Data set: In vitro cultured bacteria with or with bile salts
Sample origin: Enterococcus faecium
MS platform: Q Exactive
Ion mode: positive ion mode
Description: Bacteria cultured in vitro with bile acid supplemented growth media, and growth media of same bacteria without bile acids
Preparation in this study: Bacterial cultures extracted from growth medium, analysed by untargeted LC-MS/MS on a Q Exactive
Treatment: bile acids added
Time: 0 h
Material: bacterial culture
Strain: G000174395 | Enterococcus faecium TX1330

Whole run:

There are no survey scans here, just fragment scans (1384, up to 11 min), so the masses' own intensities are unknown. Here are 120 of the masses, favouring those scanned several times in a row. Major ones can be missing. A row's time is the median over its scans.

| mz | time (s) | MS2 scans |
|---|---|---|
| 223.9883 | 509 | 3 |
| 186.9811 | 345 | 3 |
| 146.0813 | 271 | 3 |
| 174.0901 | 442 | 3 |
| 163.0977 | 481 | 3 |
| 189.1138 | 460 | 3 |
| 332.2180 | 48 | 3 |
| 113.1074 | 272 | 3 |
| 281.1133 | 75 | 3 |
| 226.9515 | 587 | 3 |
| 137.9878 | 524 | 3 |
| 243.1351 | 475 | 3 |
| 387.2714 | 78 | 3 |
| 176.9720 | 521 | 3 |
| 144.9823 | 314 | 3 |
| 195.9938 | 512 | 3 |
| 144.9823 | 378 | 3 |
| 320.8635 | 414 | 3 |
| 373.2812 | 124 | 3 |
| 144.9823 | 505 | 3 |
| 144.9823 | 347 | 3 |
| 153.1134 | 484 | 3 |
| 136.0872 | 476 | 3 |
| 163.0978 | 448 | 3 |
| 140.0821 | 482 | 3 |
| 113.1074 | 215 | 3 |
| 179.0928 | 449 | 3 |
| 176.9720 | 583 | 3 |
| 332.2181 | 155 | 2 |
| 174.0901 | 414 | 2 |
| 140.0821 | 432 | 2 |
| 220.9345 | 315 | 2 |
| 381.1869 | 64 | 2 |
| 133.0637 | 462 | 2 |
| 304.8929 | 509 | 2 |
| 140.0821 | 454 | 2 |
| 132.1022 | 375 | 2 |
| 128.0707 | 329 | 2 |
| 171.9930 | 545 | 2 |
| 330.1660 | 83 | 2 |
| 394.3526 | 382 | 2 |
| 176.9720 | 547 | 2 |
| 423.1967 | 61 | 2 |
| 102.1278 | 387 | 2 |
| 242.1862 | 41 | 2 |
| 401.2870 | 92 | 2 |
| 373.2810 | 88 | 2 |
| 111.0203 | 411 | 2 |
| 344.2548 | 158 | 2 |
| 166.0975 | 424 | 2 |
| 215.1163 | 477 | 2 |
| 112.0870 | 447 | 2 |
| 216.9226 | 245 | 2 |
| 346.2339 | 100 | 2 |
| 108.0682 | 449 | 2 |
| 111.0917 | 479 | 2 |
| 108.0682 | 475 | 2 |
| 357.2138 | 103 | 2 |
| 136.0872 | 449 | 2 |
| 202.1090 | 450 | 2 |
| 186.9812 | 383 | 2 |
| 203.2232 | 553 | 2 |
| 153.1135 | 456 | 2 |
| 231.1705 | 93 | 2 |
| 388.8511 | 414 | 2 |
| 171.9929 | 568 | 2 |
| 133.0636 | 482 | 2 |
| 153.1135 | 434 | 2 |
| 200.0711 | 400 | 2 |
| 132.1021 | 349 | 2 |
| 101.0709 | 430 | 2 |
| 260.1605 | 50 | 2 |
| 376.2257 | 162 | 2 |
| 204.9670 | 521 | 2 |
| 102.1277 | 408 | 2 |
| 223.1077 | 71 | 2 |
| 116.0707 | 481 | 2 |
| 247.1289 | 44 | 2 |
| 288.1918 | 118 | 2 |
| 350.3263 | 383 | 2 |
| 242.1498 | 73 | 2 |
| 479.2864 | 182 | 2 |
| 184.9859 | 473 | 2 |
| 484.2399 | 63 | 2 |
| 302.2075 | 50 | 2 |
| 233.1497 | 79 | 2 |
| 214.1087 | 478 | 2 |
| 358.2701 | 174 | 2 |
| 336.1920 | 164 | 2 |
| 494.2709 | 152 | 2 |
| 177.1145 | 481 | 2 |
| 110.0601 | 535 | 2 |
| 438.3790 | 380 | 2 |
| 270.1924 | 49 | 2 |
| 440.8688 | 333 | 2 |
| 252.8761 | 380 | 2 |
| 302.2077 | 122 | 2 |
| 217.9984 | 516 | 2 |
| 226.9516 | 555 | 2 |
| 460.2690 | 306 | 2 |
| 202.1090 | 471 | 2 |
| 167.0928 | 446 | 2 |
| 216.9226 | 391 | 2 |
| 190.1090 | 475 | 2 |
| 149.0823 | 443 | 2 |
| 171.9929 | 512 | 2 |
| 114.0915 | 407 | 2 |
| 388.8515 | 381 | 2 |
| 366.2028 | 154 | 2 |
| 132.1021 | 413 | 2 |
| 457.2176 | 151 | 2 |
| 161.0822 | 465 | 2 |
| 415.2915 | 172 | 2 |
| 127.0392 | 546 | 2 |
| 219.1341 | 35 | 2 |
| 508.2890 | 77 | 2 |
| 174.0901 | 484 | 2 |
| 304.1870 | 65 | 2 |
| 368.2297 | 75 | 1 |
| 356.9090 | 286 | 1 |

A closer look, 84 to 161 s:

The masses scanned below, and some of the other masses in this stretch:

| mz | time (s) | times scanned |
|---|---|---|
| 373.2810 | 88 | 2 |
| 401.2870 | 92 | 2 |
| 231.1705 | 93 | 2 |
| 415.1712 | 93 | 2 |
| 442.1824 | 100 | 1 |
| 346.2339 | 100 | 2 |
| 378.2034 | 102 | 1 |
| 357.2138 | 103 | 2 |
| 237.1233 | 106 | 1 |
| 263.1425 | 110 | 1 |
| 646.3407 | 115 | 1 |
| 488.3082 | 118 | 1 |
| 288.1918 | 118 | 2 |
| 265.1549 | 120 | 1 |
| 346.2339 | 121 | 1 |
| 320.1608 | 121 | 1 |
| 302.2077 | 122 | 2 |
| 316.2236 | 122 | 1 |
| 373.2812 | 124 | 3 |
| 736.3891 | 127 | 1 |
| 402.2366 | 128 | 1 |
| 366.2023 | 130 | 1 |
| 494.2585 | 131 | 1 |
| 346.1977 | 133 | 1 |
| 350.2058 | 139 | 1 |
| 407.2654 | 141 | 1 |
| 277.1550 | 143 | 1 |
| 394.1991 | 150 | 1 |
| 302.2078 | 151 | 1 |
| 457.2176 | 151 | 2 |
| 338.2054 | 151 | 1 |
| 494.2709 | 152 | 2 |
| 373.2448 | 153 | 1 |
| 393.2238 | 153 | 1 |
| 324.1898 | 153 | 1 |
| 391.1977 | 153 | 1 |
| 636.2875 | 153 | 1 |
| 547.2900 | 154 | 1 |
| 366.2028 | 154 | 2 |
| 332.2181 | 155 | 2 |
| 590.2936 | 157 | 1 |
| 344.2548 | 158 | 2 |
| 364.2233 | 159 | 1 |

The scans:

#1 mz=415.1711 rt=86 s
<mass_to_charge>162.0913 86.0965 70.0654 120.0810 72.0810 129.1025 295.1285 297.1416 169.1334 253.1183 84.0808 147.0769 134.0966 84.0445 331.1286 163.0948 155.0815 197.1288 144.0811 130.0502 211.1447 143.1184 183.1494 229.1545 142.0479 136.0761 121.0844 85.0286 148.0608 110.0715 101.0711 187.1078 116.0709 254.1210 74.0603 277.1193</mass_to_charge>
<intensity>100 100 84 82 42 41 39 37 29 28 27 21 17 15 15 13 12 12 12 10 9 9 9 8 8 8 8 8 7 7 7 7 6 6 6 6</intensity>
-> Neutral losses: C6H10O5 to 253.1183. Candidate ion formulas, none certain: C18H27N2O9+ 0.71. Under C18H27N2O9+: assigned product ions: 331.1286 C17H19N2O5+, 295.1285 C14H19N2O5+, 277.1193 C14H17N2O4+, 253.1183 C12H17N2O4+, 229.1545 C11H21N2O3+, 211.1447 C11H19N2O2+, 197.1288 C10H17N2O2+, 187.1078 C8H15N2O3+, 183.1494 C10H19N2O+, 169.1334 C9H17N2O+, 162.0913 C10H12NO+, 155.0815 C7H11N2O2+, 148.0608 C5H10NO4+, 147.0769 C5H11N2O3+, 144.0811 C10H10N+, 143.1184 C7H15N2O+, 136.0761 C8H10NO+, 134.0966 C9H12N+, 130.0502 C5H8NO3+, 129.1025 C6H13N2O+, 120.0810 C8H10N+, 116.0709 C5H10NO2+, 101.0711 C4H9N2O+, 86.0965 C5H12N+, 85.0286 C4H5O2+, 84.0808 C5H10N+, 84.0445 C4H6NO+, 74.0603 C3H8NO+, 72.0810 C4H10N+, 70.0654 C4H8N+. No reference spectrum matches.

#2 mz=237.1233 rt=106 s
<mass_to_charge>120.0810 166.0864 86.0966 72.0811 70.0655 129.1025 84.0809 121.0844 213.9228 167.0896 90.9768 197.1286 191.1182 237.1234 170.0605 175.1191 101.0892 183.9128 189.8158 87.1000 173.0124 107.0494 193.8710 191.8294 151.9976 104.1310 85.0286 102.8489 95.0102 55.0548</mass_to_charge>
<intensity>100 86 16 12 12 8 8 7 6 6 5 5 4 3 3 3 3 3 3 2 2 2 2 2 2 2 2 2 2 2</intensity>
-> Level 3: related to the [M+H]+ ion of Glycyl-L-phenylalanine, NCC(=O)NC(Cc1ccccc1)C(=O)O, with +CH2 (+14.0157 Da). Ion C12H17N2O3+, neutral C12H16N2O3. The link is tentative.
Peaks:
55.0548 = C4H7+
70.0655 = C4H8N+
72.0811 = C4H10N+
84.0809 = C5H10N+
86.0966 = C5H12N+
107.0494 = C7H7O+
120.0810 = C8H10N+
129.1025 = C6H13N2O+
166.0864 = C9H12NO2+
191.1182 = C11H15N2O+
237.1234 = C12H17N2O3+ precursor

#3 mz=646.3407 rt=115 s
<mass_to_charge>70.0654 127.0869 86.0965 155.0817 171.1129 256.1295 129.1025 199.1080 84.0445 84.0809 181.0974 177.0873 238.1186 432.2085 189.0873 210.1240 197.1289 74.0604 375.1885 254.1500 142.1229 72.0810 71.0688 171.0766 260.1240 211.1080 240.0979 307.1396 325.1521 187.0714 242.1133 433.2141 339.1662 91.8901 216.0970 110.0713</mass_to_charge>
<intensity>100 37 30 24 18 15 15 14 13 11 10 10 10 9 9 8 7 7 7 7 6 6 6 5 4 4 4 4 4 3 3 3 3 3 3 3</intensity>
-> Ion C27H48N7O11+, likely [M+H]+ of C27H47N7O11; structure open. Confidence 0.90. Likely class: Polypeptides.
Peaks:
70.0654 = C4H8N+
72.0810 = C4H10N+
74.0604 = C3H8NO+
84.0445 = C4H6NO+
84.0809 = C5H10N+
86.0965 = C5H12N+
127.0869 = C6H11N2O+
129.1025 = C6H13N2O+
142.1229 = C8H16NO+
155.0817 = C7H11N2O2+
171.0766 = C7H11N2O3+
171.1129 = C8H15N2O2+
177.0873 = C6H13N2O4+
181.0974 = C9H13N2O2+
189.0873 = C7H13N2O4+
197.1289 = C10H17N2O2+
199.1080 = C9H15N2O3+
210.1240 = C10H16N3O2+
211.1080 = C10H15N2O3+
238.1186 = C11H16N3O3+
240.0979 = C10H14N3O4+
254.1500 = C12H20N3O3+
256.1295 = C11H18N3O4+
260.1240 = C10H18N3O5+
375.1885 = C15H27N4O7+
432.2085 = C17H30N5O8+

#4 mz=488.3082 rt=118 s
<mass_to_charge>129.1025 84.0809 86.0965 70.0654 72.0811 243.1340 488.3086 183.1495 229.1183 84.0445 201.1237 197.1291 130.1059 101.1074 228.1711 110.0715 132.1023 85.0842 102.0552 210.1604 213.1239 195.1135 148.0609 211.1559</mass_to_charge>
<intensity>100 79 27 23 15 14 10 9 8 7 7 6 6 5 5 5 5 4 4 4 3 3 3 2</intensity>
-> The ion is C22H42N5O7+. Confidence 0.98.
Peaks:
70.0654 = C4H8N+
72.0811 = C4H10N+
84.0445 = C4H6NO+
84.0809 = C5H10N+
86.0965 = C5H12N+
101.1074 = C5H13N2+
110.0715 = C5H8N3+
129.1025 = C6H13N2O+
132.1023 = C6H14NO2+
183.1495 = C10H19N2O+
197.1291 = C10H17N2O2+
201.1237 = C9H17N2O3+
228.1711 = C11H22N3O2+
229.1183 = C10H17N2O4+
243.1340 = C11H19N2O4+
488.3086 = C22H42N5O7+ precursor

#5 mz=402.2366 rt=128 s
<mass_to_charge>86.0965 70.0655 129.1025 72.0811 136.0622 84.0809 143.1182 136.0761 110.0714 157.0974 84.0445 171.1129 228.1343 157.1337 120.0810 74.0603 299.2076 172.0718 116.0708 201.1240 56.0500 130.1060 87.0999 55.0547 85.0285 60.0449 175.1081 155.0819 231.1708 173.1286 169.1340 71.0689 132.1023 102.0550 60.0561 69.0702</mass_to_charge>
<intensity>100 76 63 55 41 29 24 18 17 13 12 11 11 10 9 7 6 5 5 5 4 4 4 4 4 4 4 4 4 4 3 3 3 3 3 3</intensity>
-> Ion C17H32N5O6+, likely [M+H]+ of C17H31N5O6; structure open. Confidence 0.96. Likely class: Polypeptides.
Peaks:
55.0547 = C4H7+
56.0500 = C3H6N+
70.0655 = C4H8N+
72.0811 = C4H10N+
74.0603 = C3H8NO+
84.0445 = C4H6NO+
84.0809 = C5H10N+
85.0285 = C4H5O2+
86.0965 = C5H12N+
110.0714 = C5H8N3+
116.0708 = C5H10NO2+
120.0810 = C8H10N+
129.1025 = C6H13N2O+
136.0622 = C5H6N5+
136.0761 = C8H10NO+
143.1182 = C7H15N2O+
157.0974 = C7H13N2O2+
157.1337 = C8H17N2O+
171.1129 = C8H15N2O2+
172.0718 = C6H10N3O3+
201.1240 = C9H17N2O3+
228.1343 = C10H18N3O3+
299.2076 = C14H27N4O3+

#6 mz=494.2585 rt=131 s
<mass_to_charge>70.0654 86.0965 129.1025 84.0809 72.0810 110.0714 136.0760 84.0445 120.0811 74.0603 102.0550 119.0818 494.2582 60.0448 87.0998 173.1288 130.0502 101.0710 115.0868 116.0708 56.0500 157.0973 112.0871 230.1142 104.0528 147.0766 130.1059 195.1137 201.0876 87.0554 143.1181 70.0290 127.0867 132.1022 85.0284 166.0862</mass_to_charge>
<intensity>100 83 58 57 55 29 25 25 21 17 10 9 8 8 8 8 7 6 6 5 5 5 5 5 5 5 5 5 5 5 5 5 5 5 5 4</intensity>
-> Ion C21H37N5NaO7+, likely [M+Na]+ of C21H37N5O7; structure open. Confidence 0.92. Likely class: Polypeptides. Another ion of the same compound would help confirm this.
Peaks:
56.0500 = C3H6N+
60.0448 = C2H6NO+
70.0290 = C3H4NO+
70.0654 = C4H8N+
72.0810 = C4H10N+
74.0603 = C3H8NO+
84.0445 = C4H6NO+
84.0809 = C5H10N+
85.0284 = C4H5O2+
86.0965 = C5H12N+
87.0554 = C3H7N2O+
101.0710 = C4H9N2O+
102.0550 = C4H8NO2+
110.0714 = C5H8N3+
112.0871 = C5H10N3+
115.0868 = C5H11N2O+
116.0708 = C5H10NO2+
119.0818 = C4H11N2O2+
120.0811 = C8H10N+
127.0867 = C6H11N2O+
129.1025 = C6H13N2O+
130.0502 = C5H8NO3+
132.1022 = C6H14NO2+
136.0760 = C8H10NO+
143.1181 = C7H15N2O+
147.0766 = C5H11N2O3+
157.0973 = C7H13N2O2+
166.0862 = C9H12NO2+
173.1288 = C8H17N2O2+
201.0876 = C8H13N2O4+
230.1142 = C9H16N3O4+
494.2582 = C21H37N5NaO7+ precursor

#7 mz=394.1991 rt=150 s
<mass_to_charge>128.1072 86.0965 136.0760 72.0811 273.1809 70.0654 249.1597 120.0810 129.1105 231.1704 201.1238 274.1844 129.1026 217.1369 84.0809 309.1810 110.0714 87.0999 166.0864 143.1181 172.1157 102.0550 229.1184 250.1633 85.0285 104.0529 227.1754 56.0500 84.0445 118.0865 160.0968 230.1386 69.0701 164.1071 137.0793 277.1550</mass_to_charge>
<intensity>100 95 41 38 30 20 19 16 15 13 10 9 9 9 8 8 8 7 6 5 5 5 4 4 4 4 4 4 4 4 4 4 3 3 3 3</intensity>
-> Ion C19H28N3O6+, likely [M+H]+ of C19H27N3O6; structure open. This scan alone may not settle the call. Confidence 0.75.
Candidates for C19H27N3O6 [M+H]+, with the chance of each:
Ile-Asp-Phe, CCC(C)C(N)C(=O)NC(CC(=O)O)C(=O)NC(Cc1ccccc1)C(=O)O, p=0.15
Leu-Asp-Phe, CC(C)CC(N)C(=O)NC(CC(=O)O)C(=O)NC(Cc1ccccc1)C(=O)O, p=0.08
not listed, p=0.77
Peaks:
56.0500 = C3H6N+
70.0654 = C4H8N+
72.0811 = C4H10N+
84.0445 = C4H6NO+
84.0809 = C5H10N+
85.0285 = C4H5O2+
86.0965 = C5H12N+
102.0550 = C4H8NO2+
110.0714 = C5H8N3+
120.0810 = C8H10N+
128.1072 = C7H14NO+
129.1026 = C6H13N2O+
136.0760 = C8H10NO+
143.1181 = C7H15N2O+
166.0864 = C9H12NO2+
201.1238 = C9H17N2O3+
227.1754 = C12H23N2O2+
229.1184 = C10H17N2O4+
231.1704 = C11H23N2O3+
249.1597 = C14H21N2O2+
273.1809 = C13H25N2O4+
309.1810 = C16H25N2O4+

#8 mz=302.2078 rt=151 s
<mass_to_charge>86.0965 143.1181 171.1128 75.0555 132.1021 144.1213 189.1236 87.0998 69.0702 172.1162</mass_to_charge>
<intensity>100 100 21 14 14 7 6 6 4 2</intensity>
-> Ion C14H28N3O4+, likely [M+H]+ of C14H27N3O4; structure open. Confidence 0.99.
Candidates for C14H27N3O4 [M+H]+, with the chance of each:
Gly-Ile-Ile, CCC(C)C(NC(=O)C(NC(=O)CN)C(C)CC)C(=O)O, p=0.17
Gly-Leu-Ile, CCC(C)C(NC(=O)C(CC(C)C)NC(=O)CN)C(=O)O, p=0.05
Gly-Ile-Leu, CCC(C)C(NC(=O)CN)C(=O)NC(CC(C)C)C(=O)O, p=0.04
not listed, p=0.74
Peaks:
69.0702 = C5H9+
75.0555 = C2H7N2O+
86.0965 = C5H12N+
132.1021 = C6H14NO2+
143.1181 = C7H15N2O+
171.1128 = C8H15N2O2+
189.1236 = C8H17N2O3+

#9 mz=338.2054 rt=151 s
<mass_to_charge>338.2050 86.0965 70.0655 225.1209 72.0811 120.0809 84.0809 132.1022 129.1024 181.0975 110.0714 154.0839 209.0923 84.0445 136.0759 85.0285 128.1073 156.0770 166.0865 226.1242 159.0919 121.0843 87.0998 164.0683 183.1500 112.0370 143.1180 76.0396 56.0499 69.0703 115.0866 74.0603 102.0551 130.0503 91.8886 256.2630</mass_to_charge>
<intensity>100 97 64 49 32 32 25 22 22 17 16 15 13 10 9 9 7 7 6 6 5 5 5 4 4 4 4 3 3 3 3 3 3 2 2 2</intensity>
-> Ion C15H29N3NaO4+, likely [M+Na]+ of C15H29N3O4; structure open. Confidence 0.85.
Peaks:
70.0655 = C4H8N+
72.0811 = C4H10N+
84.0445 = C4H6NO+
84.0809 = C5H10N+
85.0285 = C4H5O2+
86.0965 = C5H12N+
110.0714 = C5H8N3+
112.0370 = C3H7NNaO2+
120.0809 = C8H10N+
128.1073 = C7H14NO+
129.1024 = C6H13N2O+
132.1022 = C6H14NO2+
136.0759 = C8H10NO+
154.0839 = C6H13NNaO2+
156.0770 = C6H10N3O2+
159.0919 = C10H11N2+
164.0683 = C7H11NNaO2+
166.0865 = C9H12NO2+
181.0975 = C9H13N2O2+
183.1500 = C10H19N2O+
225.1209 = C9H18N2NaO3+
338.2050 = C15H29N3NaO4+ precursor

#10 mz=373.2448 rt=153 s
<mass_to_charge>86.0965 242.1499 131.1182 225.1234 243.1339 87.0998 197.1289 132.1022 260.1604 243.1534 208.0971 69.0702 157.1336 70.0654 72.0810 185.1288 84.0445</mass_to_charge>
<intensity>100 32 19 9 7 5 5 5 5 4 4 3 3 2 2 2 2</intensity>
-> Tentatively Gln-Leu-Ile, CCC(C)C(NC(=O)C(CC(C)C)NC(=O)C(N)CCC(N)=O)C(=O)O or a related isomer (C17H32N4O5, [M+H]+). Confidence 0.51.
Peaks:
86.0965 = C5H12N+
131.1182 = C6H15N2O+
132.1022 = C6H14NO2+
197.1289 = C10H17N2O2+
225.1234 = C11H17N2O3+
242.1499 = C11H20N3O3+
243.1339 = C11H19N2O4+
260.1604 = C11H22N3O4+

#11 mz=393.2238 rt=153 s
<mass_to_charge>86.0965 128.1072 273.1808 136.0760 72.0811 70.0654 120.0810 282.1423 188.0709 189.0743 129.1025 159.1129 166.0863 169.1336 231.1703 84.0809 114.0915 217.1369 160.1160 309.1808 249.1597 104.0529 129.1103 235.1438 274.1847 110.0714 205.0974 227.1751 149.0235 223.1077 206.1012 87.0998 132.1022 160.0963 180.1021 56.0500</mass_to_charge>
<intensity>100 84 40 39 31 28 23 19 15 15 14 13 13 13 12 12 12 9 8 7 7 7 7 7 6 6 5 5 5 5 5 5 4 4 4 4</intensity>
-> Ion C17H33N2O8+, likely [M+H]+ of C17H32N2O8; structure open. This scan alone may not settle the call. Confidence 0.79.
Peaks:
70.0654 = C4H8N+
72.0811 = C4H10N+
84.0809 = C5H10N+
86.0965 = C5H12N+
114.0915 = C6H12NO+
120.0810 = C8H10N+
128.1072 = C7H14NO+
129.1025 = C6H13N2O+
132.1022 = C6H14NO2+
136.0760 = C8H10NO+
149.0235 = C8H5O3+
159.1129 = C7H15N2O2+
160.0963 = C7H14NO3+
166.0863 = C9H12NO2+
169.1336 = C9H17N2O+
180.1021 = C10H14NO2+
188.0709 = C11H10NO2+
205.0974 = C11H13N2O2+
227.1751 = C12H23N2O2+
231.1703 = C11H23N2O3+
249.1597 = C14H21N2O2+
273.1808 = C13H25N2O4+
309.1808 = C16H25N2O4+

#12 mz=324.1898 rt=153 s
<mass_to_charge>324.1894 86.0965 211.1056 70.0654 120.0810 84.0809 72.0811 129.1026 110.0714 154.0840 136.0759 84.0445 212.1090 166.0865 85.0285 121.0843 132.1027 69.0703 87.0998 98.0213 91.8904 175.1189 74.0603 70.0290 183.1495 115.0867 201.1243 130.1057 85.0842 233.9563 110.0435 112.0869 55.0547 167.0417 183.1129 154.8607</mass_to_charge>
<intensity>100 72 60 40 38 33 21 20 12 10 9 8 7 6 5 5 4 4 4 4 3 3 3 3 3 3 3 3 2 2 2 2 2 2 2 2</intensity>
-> Appears at about the same time as scan 8, and together they fit one molecule, C14H27N3O4, as [M+H]+ there and [M+Na]+ here. That would make the ion C14H27N3NaO4+.
Peaks:
69.0703 = C5H9+
70.0290 = C3H4NO+
70.0654 = C4H8N+
72.0811 = C4H10N+
74.0603 = C3H8NO+
84.0445 = C4H6NO+
84.0809 = C5H10N+
85.0285 = C4H5O2+
86.0965 = C5H12N+
98.0213 = C2H5NNaO2+
110.0714 = C5H8N3+
120.0810 = C8H10N+
129.1026 = C6H13N2O+
132.1027 = C6H14NO2+
136.0759 = C8H10NO+
154.0840 = C6H13NNaO2+
166.0865 = C9H12NO2+
183.1495 = C10H19N2O+
211.1056 = C8H16N2NaO3+
324.1894 = C14H27N3NaO4+ precursor

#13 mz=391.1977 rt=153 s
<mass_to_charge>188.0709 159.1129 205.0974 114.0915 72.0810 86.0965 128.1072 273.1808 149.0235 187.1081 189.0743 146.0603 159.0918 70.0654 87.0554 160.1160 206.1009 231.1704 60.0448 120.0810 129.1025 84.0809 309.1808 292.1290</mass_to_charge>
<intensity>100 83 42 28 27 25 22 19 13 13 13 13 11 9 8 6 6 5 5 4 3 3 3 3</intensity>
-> Ion C19H27N4O5+, likely [M+H]+ of C19H26N4O5; structure open. Confidence 0.98.
Candidates for C19H26N4O5 [M+H]+, with the chance of each:
CC(C)C(N)C(=O)NC(CO)C(=O)NC(Cc1c[nH]c2ccccc12)C(=O)O, p=0.21
CC(C)C(NC(=O)C(N)CO)C(=O)NC(Cc1c[nH]c2ccccc12)C(=O)O, p=0.03
not listed, p=0.76
Peaks:
60.0448 = C2H6NO+
70.0654 = C4H8N+
72.0810 = C4H10N+
86.0965 = C5H12N+
87.0554 = C3H7N2O+
114.0915 = C6H12NO+
120.0810 = C8H10N+
128.1072 = C7H14NO+
146.0603 = C9H8NO+
149.0235 = C8H5O3+
159.0918 = C10H11N2+
159.1129 = C7H15N2O2+
187.1081 = C8H15N2O3+
188.0709 = C11H10NO2+
205.0974 = C11H13N2O2+
231.1704 = C11H23N2O3+

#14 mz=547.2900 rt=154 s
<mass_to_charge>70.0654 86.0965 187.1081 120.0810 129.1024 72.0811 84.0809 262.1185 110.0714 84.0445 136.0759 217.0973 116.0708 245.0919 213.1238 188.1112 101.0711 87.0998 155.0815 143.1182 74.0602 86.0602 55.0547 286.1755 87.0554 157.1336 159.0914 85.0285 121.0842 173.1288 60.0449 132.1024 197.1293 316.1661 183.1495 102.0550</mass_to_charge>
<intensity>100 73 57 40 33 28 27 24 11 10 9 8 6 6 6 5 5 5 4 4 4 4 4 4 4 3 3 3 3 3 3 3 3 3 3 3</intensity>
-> Best ion formula, uncertain: C26H39N6O7+. Confidence 0.59.
Candidates for C26H38N6O7 [M+H]+, with the chance of each:
CC(NC(=O)C1CCCN1C(=O)C(NC(=O)C(CC(N)=O)NC(=O)C(N)Cc1ccccc1)C(C)C)C(=O)O (in silico), p=0.12
not listed, p=0.88
Peaks:
55.0547 = C4H7+
70.0654 = C4H8N+
72.0811 = C4H10N+
74.0602 = C3H8NO+
84.0445 = C4H6NO+
84.0809 = C5H10N+
86.0602 = C4H8NO+
86.0965 = C5H12N+
101.0711 = C4H9N2O+
110.0714 = C5H8N3+
116.0708 = C5H10NO2+
120.0810 = C8H10N+
129.1024 = C6H13N2O+
136.0759 = C8H10NO+
143.1182 = C7H15N2O+
155.0815 = C7H11N2O2+
187.1081 = C8H15N2O3+
213.1238 = C10H17N2O3+
217.0973 = C12H13N2O2+
245.0919 = C13H13N2O3+
262.1185 = C13H16N3O3+

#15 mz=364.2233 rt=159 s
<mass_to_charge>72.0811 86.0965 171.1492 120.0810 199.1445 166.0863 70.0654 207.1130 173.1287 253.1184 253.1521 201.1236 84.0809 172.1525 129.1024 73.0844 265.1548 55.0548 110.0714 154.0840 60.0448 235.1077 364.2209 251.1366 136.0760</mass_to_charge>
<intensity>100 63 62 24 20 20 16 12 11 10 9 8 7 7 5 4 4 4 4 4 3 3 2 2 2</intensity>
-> Ion C19H30N3O4+, likely [M+H]+ of C19H29N3O4; structure open. Confidence 0.98.
Candidates for C19H29N3O4 [M+H]+, with the chance of each:
Val-Val-Phe, CC(C)C(N)C(=O)NC(C(=O)NC(Cc1ccccc1)C(=O)O)C(C)C, p=0.10
not listed, p=0.90
Peaks:
55.0548 = C4H7+
70.0654 = C4H8N+
72.0811 = C4H10N+
84.0809 = C5H10N+
86.0965 = C5H12N+
120.0810 = C8H10N+
129.1024 = C6H13N2O+
166.0863 = C9H12NO2+
171.1492 = C9H19N2O+
173.1287 = C8H17N2O2+
199.1445 = C10H19N2O2+
201.1236 = C9H17N2O3+
207.1130 = C11H15N2O2+
253.1184 = C12H17N2O4+
265.1548 = C14H21N2O3+
364.2209 = C19H30N3O4+ precursor

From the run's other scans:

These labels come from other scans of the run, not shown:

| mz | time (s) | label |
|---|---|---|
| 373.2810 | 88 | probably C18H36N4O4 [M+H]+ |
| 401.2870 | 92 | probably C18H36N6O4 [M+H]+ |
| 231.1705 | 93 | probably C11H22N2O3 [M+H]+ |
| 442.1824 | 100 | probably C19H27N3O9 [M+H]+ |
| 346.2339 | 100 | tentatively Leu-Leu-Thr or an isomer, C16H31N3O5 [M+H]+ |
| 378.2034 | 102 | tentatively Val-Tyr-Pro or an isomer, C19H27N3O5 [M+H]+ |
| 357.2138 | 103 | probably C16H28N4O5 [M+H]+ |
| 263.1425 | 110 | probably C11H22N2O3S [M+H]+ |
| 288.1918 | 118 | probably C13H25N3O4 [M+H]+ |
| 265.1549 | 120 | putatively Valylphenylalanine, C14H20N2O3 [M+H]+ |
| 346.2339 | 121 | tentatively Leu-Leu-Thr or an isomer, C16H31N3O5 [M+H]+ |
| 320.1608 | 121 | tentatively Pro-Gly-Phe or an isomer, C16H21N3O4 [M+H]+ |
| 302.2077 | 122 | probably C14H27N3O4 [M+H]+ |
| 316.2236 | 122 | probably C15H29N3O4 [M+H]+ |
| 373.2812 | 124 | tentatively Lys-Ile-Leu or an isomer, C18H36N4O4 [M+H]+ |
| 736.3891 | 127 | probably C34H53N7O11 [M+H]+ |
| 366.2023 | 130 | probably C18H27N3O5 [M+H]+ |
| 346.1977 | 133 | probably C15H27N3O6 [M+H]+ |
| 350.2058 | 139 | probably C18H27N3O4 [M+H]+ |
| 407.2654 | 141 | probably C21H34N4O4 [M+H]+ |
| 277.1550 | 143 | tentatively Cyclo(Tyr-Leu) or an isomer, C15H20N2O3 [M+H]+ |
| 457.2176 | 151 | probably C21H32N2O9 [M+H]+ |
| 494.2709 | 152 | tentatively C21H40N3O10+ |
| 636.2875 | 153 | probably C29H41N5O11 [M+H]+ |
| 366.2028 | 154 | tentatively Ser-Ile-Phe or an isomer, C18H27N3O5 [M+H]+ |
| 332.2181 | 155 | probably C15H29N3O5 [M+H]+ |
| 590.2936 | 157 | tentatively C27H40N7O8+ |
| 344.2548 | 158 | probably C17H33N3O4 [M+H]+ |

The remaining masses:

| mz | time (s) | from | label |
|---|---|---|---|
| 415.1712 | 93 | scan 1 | unassigned |
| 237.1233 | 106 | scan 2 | probably C12H16N2O3 [M+H]+ |
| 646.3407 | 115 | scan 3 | probably C27H47N7O11 [M+H]+ |
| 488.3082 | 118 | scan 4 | C22H42N5O7+ |
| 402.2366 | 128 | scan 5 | probably C17H31N5O6 [M+H]+ |
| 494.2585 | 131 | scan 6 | probably C21H37N5O7 [M+Na]+ |
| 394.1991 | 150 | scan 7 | probably C19H27N3O6 [M+H]+ |
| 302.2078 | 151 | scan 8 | probably C14H27N3O4 [M+H]+ |
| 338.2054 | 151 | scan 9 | probably C15H29N3O4 [M+Na]+ |
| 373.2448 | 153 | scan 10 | tentatively Gln-Leu-Ile or an isomer, C17H32N4O5 [M+H]+ |
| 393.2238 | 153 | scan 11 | probably C17H32N2O8 [M+H]+ |
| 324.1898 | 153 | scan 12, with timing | probably [M+Na]+ of the molecule that gives 302.2078 (C14H27N3O4) |
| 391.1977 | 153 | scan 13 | probably C19H26N4O5 [M+H]+ |
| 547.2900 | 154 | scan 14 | tentatively C26H39N6O7+ |
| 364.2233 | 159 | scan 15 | probably C19H29N3O4 [M+H]+ |

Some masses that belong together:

- At 151 s, 2 masses probably come from one molecule, C14H27N3O4: 302.2078 [M+H]+ and 324.1898 [M+Na]+.